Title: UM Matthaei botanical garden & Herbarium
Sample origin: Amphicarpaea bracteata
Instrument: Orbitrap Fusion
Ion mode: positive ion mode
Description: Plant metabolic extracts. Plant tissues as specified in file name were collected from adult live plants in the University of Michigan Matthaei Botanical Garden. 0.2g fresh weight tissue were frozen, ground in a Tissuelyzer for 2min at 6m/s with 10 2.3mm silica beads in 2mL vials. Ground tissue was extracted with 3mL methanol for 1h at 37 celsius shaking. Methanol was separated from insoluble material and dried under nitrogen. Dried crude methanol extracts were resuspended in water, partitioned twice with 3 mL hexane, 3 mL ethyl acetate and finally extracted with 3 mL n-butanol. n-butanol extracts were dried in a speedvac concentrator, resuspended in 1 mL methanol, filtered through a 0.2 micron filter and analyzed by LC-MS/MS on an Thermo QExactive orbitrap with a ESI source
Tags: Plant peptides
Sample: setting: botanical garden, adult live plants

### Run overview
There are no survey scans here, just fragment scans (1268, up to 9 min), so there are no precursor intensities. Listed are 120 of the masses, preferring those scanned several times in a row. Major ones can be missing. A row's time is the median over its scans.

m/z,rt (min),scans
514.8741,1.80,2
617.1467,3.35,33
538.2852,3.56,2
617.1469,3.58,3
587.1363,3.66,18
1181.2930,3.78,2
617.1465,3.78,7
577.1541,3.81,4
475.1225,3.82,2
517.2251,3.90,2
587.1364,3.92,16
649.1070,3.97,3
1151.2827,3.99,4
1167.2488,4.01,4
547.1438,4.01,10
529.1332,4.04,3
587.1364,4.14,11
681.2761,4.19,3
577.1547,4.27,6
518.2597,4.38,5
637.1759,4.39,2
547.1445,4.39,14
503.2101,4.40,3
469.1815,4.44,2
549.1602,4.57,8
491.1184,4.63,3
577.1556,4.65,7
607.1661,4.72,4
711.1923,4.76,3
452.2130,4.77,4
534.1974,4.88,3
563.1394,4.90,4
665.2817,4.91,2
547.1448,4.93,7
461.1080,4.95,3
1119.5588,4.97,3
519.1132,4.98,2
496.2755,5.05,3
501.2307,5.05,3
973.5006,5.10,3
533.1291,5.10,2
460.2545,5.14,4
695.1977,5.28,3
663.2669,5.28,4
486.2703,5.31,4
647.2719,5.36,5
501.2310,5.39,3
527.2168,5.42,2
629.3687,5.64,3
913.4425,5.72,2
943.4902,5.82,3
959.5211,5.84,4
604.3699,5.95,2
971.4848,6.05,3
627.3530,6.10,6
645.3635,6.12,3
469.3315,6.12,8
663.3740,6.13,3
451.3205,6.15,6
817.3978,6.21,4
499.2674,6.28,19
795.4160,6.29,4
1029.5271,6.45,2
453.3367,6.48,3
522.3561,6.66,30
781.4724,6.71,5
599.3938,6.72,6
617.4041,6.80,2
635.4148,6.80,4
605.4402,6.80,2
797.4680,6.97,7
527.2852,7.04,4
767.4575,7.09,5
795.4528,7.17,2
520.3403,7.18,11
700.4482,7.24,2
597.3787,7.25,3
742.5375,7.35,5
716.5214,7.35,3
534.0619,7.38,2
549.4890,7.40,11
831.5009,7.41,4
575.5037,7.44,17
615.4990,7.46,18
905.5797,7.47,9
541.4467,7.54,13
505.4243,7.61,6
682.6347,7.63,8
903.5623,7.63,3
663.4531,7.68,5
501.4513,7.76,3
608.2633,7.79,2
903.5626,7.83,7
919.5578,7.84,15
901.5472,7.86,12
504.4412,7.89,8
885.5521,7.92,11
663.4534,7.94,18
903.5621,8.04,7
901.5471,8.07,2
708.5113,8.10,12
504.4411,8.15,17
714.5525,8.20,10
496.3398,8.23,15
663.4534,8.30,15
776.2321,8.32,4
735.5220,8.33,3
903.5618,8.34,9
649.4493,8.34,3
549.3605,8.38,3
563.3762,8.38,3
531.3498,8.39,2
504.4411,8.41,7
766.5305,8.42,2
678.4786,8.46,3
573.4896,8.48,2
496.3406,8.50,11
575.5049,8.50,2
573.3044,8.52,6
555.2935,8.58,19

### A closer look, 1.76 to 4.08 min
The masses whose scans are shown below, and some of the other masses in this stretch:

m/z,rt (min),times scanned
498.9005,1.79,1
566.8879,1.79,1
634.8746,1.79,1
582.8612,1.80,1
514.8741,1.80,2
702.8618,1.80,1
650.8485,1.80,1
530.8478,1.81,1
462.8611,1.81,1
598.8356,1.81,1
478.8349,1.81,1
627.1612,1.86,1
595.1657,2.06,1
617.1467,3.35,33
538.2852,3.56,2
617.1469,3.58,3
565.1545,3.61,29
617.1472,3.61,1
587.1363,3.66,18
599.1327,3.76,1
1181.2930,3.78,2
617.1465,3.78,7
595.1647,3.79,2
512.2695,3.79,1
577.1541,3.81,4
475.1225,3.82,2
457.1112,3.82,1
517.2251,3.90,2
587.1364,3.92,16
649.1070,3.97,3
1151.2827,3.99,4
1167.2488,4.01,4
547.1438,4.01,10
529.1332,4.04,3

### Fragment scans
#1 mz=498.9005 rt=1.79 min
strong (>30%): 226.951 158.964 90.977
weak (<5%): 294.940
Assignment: Likely salt cluster ion.

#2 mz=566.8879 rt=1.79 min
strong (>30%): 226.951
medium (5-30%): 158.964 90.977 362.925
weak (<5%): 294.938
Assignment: Likely salt cluster ion.

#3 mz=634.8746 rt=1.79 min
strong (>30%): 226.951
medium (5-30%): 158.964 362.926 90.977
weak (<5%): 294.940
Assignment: Likely salt cluster ion.

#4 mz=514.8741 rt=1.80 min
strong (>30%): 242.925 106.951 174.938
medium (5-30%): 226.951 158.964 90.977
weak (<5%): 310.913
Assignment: Likely inorganic or metal-containing ion.

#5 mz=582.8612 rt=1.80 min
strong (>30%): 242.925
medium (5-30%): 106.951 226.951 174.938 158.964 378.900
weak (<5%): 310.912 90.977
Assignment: Likely inorganic or metal-containing ion.

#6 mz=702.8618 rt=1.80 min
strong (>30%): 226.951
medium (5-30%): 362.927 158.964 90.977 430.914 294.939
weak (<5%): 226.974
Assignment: Likely salt cluster ion. This scan alone may not settle the call.

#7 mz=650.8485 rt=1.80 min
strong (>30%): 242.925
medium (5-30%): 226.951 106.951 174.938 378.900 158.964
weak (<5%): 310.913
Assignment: Likely inorganic or metal-containing ion.

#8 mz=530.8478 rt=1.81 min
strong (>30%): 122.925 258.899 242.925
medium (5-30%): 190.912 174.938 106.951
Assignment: Likely inorganic or metal-containing ion.

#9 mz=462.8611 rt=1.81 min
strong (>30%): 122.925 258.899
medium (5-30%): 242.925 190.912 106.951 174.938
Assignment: Likely inorganic or metal-containing ion.

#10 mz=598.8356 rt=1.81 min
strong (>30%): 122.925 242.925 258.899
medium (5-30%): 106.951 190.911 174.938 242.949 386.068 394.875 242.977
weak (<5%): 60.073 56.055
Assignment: Likely inorganic or metal-containing ion.

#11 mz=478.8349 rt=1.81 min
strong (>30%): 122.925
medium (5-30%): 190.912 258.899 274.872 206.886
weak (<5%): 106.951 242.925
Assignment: Likely inorganic or metal-containing ion.

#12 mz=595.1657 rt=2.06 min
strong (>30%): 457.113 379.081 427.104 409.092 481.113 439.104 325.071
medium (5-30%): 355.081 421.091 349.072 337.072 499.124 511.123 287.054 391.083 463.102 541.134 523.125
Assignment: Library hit: Vicenin 2; C27H30O15; [M+H]+; Oc1c(C2OC(CO)C(O)C(O)C2O)c(O)c(C2OC(CO)C(O)C(O)C2O)c2oc(-c3ccc(O)cc3)cc(=O)c12. Alternative with the same formula: 5,7-dihydroxy-3-(4-hydroxyphenyl)-6,8-bis[3,4,5-trihydroxy-6-(hydroxymethyl)oxan-2-yl]chromen-4-one (O=c1c(-c2ccc(O)cc2)coc2c(C3OC(CO)C(O)C(O)C3O)c(O)c(C3OC(CO)C(O)C(O)C3O)c(O)c12).
Peak assignments: 541.134 = C27H25O12+ | 523.125 = C27H23O11+ | 511.123 = C26H23O11+ | 499.124 = C25H23O11+ | 481.113 = C25H21O10+ | 463.102 = C25H19O9+ | 457.113 = C23H21O10+ | 427.104 = C22H19O9+ | 355.081 = C19H15O7+ | 337.072 = C19H13O6+ | 325.071 = C18H13O6+ | 287.054 = C15H11O6+

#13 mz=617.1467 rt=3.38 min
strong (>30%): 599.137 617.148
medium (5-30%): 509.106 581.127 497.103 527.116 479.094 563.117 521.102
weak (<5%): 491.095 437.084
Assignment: Likely Vicenin 2, O=c1cc(-c2ccc(O)cc2)oc2c(C3OC(CO)C(O)C(O)C3O)c(O)c(C3OC(CO)C(O)C(O)C3O)c(O)c12 (C27H30O15, [M+Na]+).
Peak assignments: 617.148 = precursor | 599.137 = C27H28NaO14+ | 497.103 = C23H22NaO11+ | 479.094 = C23H20NaO10+
Candidates for C27H30O15 [M+Na]+, with the chance of each: Vicenin 2, O=c1cc(-c2ccc(O)cc2)oc2c(C3OC(CO)C(O)C(O)C3O)c(O)c(C3OC(CO)C(O)C(O)C3O)c(O)c12 (0.82) | O=c1c(-c2ccc(O)cc2)coc2c(C3OC(CO)C(O)C(O)C3O)c(O)c(C3OC(CO)C(O)C(O)C3O)c(O)c12 (0.04) | not listed (0.14)

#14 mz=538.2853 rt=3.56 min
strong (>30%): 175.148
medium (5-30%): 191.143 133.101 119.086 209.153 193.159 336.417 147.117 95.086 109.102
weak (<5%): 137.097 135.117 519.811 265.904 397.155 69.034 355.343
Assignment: Ion C24H44NO12+, likely [M+NH4]+ of C24H40O12; structure open.
Peak assignments: 209.153 = C13H21O2+ | 193.159 = C13H21O+ | 191.143 = C13H19O+ | 175.148 = C13H19+ | 147.117 = C11H15+ | 137.097 = C9H13O+ | 135.117 = C10H15+ | 133.101 = C10H13+ | 119.086 = C9H11+ | 109.102 = C8H13+ | 95.086 = C7H11+

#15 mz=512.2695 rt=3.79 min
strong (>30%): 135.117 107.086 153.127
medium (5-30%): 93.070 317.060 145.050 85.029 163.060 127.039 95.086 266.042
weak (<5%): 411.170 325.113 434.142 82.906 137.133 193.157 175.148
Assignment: Composition C22H42NO12+; not identified further. Class: Prenol lipids.
Peak assignments: 325.113 = C12H21O10+ | 163.060 = C6H11O5+ | 153.127 = C10H17O+ | 145.050 = C6H9O4+ | 135.117 = C10H15+ | 127.039 = C6H7O3+ | 107.086 = C8H11+ | 95.086 = C7H11+ | 93.070 = C7H9+ | 85.029 = C4H5O2+

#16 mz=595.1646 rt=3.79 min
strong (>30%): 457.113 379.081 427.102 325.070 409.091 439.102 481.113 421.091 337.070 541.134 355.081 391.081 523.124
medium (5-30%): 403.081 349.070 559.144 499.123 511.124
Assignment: C27H30O15, seen as [M+H]+. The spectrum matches Vicenin 2, c1cc(-c2cc(=O)c3c(O)c(C4OC(CO)C(O)C(O)C4O)c(O)c(C4OC(CO)C(O)C(O)C4O)c3o2)ccc1O (MSI level 2). Class: Phenylpropanoids and polyketides > Flavonoids.
Peak assignments: 559.144 = C27H27O13+ | 541.134 = C27H25O12+ | 523.124 = C27H23O11+ | 511.124 = C26H23O11+ | 499.123 = C25H23O11+ | 481.113 = C25H21O10+ | 457.113 = C23H21O10+ | 427.102 = C22H19O9+ | 355.081 = C19H15O7+ | 337.070 = C19H13O6+ | 325.070 = C18H13O6+

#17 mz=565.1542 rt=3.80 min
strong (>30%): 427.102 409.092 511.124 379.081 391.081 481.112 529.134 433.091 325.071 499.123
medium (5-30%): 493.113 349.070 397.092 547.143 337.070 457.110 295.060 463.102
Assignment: Isoschaftoside, C26H28O14, [M+H]+, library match (level 2). SMILES O=c1cc(-c2ccc(O)cc2)oc2c(C3OC(CO)C(O)C(O)C3O)c(O)c(C3OCC(O)C(O)C3O)c(O)c12 Ambiguous: Schaftoside (O=c1cc(-c2ccc(O)cc2)oc2c(C3OCC(O)C(O)C3O)c(O)c(C3OC(CO)C(O)C(O)C3O)c(O)c12) fits too.
Peak assignments: 529.134 = C26H25O12+ | 511.124 = C26H23O11+ | 499.123 = C25H23O11+ | 493.113 = C26H21O10+ | 481.112 = C25H21O10+ | 463.102 = C25H19O9+ | 433.091 = C24H17O8+ | 427.102 = C22H19O9+ | 397.092 = C21H17O8+ | 337.070 = C19H13O6+ | 325.071 = C18H13O6+ | 295.060 = C17H11O5+

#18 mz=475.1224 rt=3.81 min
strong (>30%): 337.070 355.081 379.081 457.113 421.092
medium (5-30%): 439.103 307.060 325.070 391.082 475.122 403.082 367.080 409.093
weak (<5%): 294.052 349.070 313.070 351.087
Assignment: Composition C23H23O11+; not identified further.
Peak assignments: 475.122 = precursor | 457.113 = C23H21O10+ | 439.103 = C23H19O9+ | 421.092 = C23H17O8+ | 409.093 = C22H17O8+ | 403.082 = C23H15O7+ | 391.082 = C22H15O7+ | 379.081 = C21H15O7+ | 367.080 = C20H15O7+ | 355.081 = C19H15O7+ | 349.070 = C20H13O6+ | 337.070 = C19H13O6+ | 325.070 = C18H13O6+ | 307.060 = C18H11O5+

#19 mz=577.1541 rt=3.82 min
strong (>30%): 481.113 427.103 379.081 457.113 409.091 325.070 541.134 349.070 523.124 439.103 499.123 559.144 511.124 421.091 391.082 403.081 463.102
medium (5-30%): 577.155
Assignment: Composition C27H29O14+; not identified further.
Peak assignments: 577.155 = precursor | 559.144 = C27H27O13+ | 541.134 = C27H25O12+ | 523.124 = C27H23O11+ | 511.124 = C26H23O11+ | 499.123 = C25H23O11+ | 481.113 = C25H21O10+ | 463.102 = C25H19O9+ | 457.113 = C23H21O10+ | 439.103 = C23H19O9+ | 427.103 = C22H19O9+ | 409.091 = C22H17O8+ | 379.081 = C21H15O7+ | 349.070 = C20H13O6+ | 325.070 = C18H13O6+
Candidates for C27H30O15 [M+H-H2O]+, with the chance of each: Vicenin 2, O=c1cc(-c2ccc(O)cc2)oc2c(C3OC(CO)C(O)C(O)C3O)c(O)c(C3OC(CO)C(O)C(O)C3O)c(O)c12 (0.20) | O=c1c(-c2ccc(O)cc2)coc2c(C3OC(CO)C(O)C(O)C3O)c(O)c(C3OC(CO)C(O)C(O)C3O)c(O)c12 (0.06) | not listed (0.74)

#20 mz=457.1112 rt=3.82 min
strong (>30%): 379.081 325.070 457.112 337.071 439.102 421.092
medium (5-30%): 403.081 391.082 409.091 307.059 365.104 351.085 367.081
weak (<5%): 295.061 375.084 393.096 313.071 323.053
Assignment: Composition C23H21O10+; not identified further. Possibly formed in the source.
Peak assignments: 457.112 = precursor | 439.102 = C23H19O9+ | 421.092 = C23H17O8+ | 409.091 = C22H17O8+ | 403.081 = C23H15O7+ | 393.096 = C22H17O7+ | 391.082 = C22H15O7+ | 379.081 = C21H15O7+ | 375.084 = C22H15O6+ | 367.081 = C20H15O7+ | 365.104 = C21H17O6+ | 351.085 = C20H15O6+ | 337.071 = C19H13O6+ | 325.070 = C18H13O6+ | 307.059 = C18H11O5+ | 295.061 = C17H11O5+

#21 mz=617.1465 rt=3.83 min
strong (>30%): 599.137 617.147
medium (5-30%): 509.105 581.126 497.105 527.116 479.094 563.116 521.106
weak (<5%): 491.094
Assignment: Composition C27H30NaO15+; not identified further.
Peak assignments: 617.147 = precursor | 599.137 = C27H28NaO14+ | 497.105 = C23H22NaO11+ | 479.094 = C23H20NaO10+

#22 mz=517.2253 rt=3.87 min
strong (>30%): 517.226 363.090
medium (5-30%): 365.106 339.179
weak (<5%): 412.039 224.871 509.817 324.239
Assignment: Ion C22H38NaO12+, likely [M+Na]+ of C22H38O12; structure open.
Peak assignments: 517.226 = precursor | 365.106 = C12H22NaO11+ | 363.090 = C12H20NaO11+

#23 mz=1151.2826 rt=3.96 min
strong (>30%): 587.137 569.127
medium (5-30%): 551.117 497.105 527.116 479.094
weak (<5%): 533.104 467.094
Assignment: Composition C52H56NaO28+; not identified further. Much of the strong signal is not assigned to this ion.

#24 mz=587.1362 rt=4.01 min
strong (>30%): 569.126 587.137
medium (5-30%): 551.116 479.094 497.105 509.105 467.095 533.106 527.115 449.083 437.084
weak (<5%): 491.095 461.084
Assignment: C26H28O14, [M+Na]+: Schaftoside or an isomer (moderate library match). O=c1cc(-c2ccc(O)cc2)oc2c(C3OCC(O)C(O)C3O)c(O)c(C3OC(CO)C(O)C(O)C3O)c(O)c12 The isomer Isoschaftoside (O=c1cc(-c2ccc(O)cc2)oc2c(C3OC(CO)C(O)C(O)C3O)c(O)c(C3OCC(O)C(O)C3O)c(O)c12) fits about as well. Belongs to Flavonoids.
Peak assignments: 587.137 = precursor | 569.126 = C26H26NaO13+ | 527.115 = C24H24NaO12+ | 479.094 = C23H20NaO10+ | 449.083 = C22H18NaO9+ | 437.084 = C21H18NaO9+

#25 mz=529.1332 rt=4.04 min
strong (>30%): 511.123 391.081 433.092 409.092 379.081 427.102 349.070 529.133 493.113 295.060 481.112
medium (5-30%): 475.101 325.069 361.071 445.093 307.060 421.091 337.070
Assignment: Composition C26H25O12+; not identified further. Class: Flavonoids.
Peak assignments: 529.133 = precursor | 511.123 = C26H23O11+ | 493.113 = C26H21O10+ | 481.112 = C25H21O10+ | 475.101 = C26H19O9+ | 445.093 = C25H17O8+ | 433.092 = C24H17O8+ | 427.102 = C22H19O9+ | 421.091 = C23H17O8+ | 409.092 = C22H17O8+ | 391.081 = C22H15O7+ | 379.081 = C21H15O7+ | 361.071 = C21H13O6+ | 349.070 = C20H13O6+ | 337.070 = C19H13O6+ | 307.060 = C18H11O5+ | 295.060 = C17H11O5+

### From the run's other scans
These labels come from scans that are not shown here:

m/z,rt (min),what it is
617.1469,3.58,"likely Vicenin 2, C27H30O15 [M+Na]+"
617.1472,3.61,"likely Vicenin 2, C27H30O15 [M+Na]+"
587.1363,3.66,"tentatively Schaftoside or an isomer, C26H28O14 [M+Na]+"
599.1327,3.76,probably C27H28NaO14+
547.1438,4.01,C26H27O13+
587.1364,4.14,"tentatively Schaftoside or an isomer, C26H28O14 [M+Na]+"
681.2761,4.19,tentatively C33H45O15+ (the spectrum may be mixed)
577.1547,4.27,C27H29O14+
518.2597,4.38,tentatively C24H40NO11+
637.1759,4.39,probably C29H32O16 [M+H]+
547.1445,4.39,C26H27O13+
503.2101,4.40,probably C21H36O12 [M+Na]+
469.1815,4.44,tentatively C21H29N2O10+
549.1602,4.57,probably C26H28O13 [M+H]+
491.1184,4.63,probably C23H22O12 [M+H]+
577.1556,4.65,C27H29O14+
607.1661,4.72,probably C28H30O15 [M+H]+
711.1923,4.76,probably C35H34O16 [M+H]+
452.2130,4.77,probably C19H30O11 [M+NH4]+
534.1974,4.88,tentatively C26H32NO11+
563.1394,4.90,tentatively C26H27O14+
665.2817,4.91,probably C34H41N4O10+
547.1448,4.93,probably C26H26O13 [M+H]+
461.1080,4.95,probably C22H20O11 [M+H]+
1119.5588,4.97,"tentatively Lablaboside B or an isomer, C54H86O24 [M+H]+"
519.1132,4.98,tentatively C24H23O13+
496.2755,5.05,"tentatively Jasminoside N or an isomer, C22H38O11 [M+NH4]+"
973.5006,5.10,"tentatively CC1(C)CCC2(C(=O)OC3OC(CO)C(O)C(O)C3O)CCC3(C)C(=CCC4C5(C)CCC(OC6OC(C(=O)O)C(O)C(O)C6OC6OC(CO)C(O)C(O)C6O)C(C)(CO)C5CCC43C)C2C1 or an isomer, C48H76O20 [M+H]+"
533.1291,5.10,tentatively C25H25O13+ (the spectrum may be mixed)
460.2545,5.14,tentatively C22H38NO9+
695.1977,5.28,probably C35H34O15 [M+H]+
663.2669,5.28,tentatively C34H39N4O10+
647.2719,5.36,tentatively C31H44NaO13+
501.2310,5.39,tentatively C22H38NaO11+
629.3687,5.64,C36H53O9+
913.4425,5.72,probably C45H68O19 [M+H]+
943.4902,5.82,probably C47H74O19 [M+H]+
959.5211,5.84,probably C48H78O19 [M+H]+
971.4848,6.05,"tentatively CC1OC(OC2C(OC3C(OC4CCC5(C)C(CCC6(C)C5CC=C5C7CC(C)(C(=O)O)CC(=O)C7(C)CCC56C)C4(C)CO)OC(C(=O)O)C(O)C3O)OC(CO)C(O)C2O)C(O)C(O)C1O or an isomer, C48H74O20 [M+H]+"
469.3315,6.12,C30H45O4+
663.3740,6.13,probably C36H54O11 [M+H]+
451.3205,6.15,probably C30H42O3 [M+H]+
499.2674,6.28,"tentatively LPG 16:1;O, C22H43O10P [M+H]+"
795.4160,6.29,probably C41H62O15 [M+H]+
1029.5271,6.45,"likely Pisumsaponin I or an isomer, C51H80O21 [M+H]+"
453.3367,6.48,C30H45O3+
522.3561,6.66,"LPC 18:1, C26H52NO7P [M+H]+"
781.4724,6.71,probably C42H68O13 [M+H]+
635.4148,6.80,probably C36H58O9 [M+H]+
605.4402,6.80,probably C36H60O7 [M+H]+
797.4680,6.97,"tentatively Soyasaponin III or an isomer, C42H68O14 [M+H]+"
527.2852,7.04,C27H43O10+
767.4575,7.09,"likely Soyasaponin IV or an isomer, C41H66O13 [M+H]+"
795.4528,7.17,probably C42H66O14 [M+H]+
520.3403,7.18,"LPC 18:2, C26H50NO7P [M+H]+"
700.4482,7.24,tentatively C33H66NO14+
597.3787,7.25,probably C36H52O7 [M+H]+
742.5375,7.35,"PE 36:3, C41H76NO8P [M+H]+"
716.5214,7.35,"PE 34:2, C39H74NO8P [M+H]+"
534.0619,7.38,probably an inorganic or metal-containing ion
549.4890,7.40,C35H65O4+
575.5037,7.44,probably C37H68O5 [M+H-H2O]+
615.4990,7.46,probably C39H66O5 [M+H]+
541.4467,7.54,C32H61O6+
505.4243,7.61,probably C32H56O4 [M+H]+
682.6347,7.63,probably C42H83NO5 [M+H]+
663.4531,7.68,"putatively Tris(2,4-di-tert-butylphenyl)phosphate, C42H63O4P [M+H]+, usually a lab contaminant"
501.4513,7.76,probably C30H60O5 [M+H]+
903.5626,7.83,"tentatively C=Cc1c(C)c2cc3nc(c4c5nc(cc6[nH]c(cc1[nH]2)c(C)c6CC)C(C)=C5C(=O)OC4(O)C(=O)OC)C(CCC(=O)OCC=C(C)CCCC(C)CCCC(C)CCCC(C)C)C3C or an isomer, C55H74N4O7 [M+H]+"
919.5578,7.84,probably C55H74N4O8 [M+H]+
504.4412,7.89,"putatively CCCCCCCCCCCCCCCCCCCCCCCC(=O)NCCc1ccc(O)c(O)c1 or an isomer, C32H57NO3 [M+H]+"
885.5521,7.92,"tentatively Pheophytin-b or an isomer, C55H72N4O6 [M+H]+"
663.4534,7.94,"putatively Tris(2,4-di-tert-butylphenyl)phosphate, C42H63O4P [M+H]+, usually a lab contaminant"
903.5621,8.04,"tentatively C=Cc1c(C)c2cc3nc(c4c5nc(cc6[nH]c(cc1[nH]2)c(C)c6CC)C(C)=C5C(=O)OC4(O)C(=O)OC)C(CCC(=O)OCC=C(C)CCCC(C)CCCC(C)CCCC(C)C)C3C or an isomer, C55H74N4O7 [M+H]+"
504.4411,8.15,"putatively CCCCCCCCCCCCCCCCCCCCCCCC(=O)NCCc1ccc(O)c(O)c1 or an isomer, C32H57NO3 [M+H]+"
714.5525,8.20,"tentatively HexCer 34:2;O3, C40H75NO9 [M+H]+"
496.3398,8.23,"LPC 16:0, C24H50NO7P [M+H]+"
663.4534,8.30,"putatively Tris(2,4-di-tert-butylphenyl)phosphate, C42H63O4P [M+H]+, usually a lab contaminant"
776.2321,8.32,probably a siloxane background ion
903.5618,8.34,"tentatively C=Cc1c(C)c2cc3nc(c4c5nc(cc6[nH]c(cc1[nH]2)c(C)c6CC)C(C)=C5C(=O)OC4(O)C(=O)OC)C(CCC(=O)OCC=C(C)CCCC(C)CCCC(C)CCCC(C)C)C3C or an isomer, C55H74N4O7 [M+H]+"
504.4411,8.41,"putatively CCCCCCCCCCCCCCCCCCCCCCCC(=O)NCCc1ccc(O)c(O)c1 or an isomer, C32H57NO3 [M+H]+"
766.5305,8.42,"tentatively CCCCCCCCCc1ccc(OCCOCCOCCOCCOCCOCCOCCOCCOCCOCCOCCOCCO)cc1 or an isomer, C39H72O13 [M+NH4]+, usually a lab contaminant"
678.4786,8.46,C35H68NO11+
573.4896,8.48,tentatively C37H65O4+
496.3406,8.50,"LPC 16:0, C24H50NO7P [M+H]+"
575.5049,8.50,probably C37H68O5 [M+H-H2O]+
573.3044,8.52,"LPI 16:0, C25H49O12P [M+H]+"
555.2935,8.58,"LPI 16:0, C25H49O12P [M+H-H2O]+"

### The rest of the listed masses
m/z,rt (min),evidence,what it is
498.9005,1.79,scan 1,probably a salt cluster ion
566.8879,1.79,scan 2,probably a salt cluster ion
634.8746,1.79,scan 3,probably a salt cluster ion
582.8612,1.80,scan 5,probably an inorganic or metal-containing ion
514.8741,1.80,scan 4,probably an inorganic or metal-containing ion
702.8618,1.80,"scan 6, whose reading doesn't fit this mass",unknown
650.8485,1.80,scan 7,probably an inorganic or metal-containing ion
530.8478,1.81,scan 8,probably an inorganic or metal-containing ion
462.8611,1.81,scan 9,probably an inorganic or metal-containing ion
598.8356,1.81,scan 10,probably an inorganic or metal-containing ion
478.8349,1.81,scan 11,probably an inorganic or metal-containing ion
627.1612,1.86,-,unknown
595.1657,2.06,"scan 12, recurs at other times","putatively Vicenin 2 or an isomer, C27H30O15 [M+H]+ (perhaps background, or a peak's tail)"
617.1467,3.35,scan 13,"likely Vicenin 2, C27H30O15 [M+Na]+"
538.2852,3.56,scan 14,probably C24H40O12 [M+NH4]+
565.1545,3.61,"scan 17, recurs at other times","putatively Isoschaftoside or an isomer, C26H28O14 [M+H]+ (perhaps background, or a peak's tail)"
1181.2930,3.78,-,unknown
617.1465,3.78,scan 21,C27H30NaO15+
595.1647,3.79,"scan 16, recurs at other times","putatively Vicenin 2, C27H30O15 [M+H]+ (perhaps background, or a peak's tail)"
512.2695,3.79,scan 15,C22H42NO12+
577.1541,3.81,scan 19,C27H29O14+
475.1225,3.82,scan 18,C23H23O11+
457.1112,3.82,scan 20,C23H21O10+
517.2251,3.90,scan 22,probably C22H38O12 [M+Na]+
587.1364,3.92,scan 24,"tentatively Schaftoside or an isomer, C26H28O14 [M+Na]+"
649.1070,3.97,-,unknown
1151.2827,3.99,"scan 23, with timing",probably [2M+Na]+ of the molecule that gives 587.1364 (tentatively Schaftoside or an isomer)
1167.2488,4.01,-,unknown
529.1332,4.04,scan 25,C26H25O12+
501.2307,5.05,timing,probably [M+Na]+ of the molecule that gives 496.2755 (tentatively Jasminoside N or an isomer)
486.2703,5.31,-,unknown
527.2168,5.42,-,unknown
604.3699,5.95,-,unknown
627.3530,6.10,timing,probably [M+H-2H2O]+ of the molecule that gives 663.3740 (C36H54O11)
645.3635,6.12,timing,probably [M+H-H2O]+ of the molecule that gives 663.3740 (C36H54O11)
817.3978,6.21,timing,probably [M+Na]+ of the molecule that gives 795.4160 (C41H62O15)
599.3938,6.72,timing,probably [M+H-2H2O]+ of the molecule that gives 635.4148 (C36H58O9)
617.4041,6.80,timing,probably [M+H-H2O]+ of the molecule that gives 635.4148 (C36H58O9)
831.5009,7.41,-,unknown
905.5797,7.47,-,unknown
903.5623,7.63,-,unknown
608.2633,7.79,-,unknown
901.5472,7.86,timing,probably [M+H-H2O]+ of the molecule that gives 919.5578 (C55H74N4O8)
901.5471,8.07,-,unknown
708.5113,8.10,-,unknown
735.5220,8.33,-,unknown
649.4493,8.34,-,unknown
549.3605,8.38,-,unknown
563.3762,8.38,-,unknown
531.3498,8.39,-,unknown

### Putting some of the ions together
- At 3.92 min, 2 masses probably come from one molecule, tentatively Schaftoside or an isomer (C26H28O14): 587.1364 [M+Na]+ and 1151.2827 [2M+Na]+.
- At 5.05 min, 2 masses probably come from one molecule, tentatively Jasminoside N or an isomer (C22H38O11): 496.2755 [M+NH4]+ and 501.2307 [M+Na]+.
- At 6.13 min, 3 masses probably come from one molecule, C36H54O11: 663.3740 [M+H]+, 645.3635 [M+H-H2O]+ and 627.3530 [M+H-2H2O]+.
- At 6.29 min, 2 masses probably come from one molecule, C41H62O15: 795.4160 [M+H]+ and 817.3978 [M+Na]+.
- At 6.80 min, 3 masses probably come from one molecule, C36H58O9: 635.4148 [M+H]+, 617.4041 [M+H-H2O]+ and 599.3938 [M+H-2H2O]+.
- At 7.84 min, 2 masses probably come from one molecule, C55H74N4O8: 919.5578 [M+H]+ and 901.5472 [M+H-H2O]+.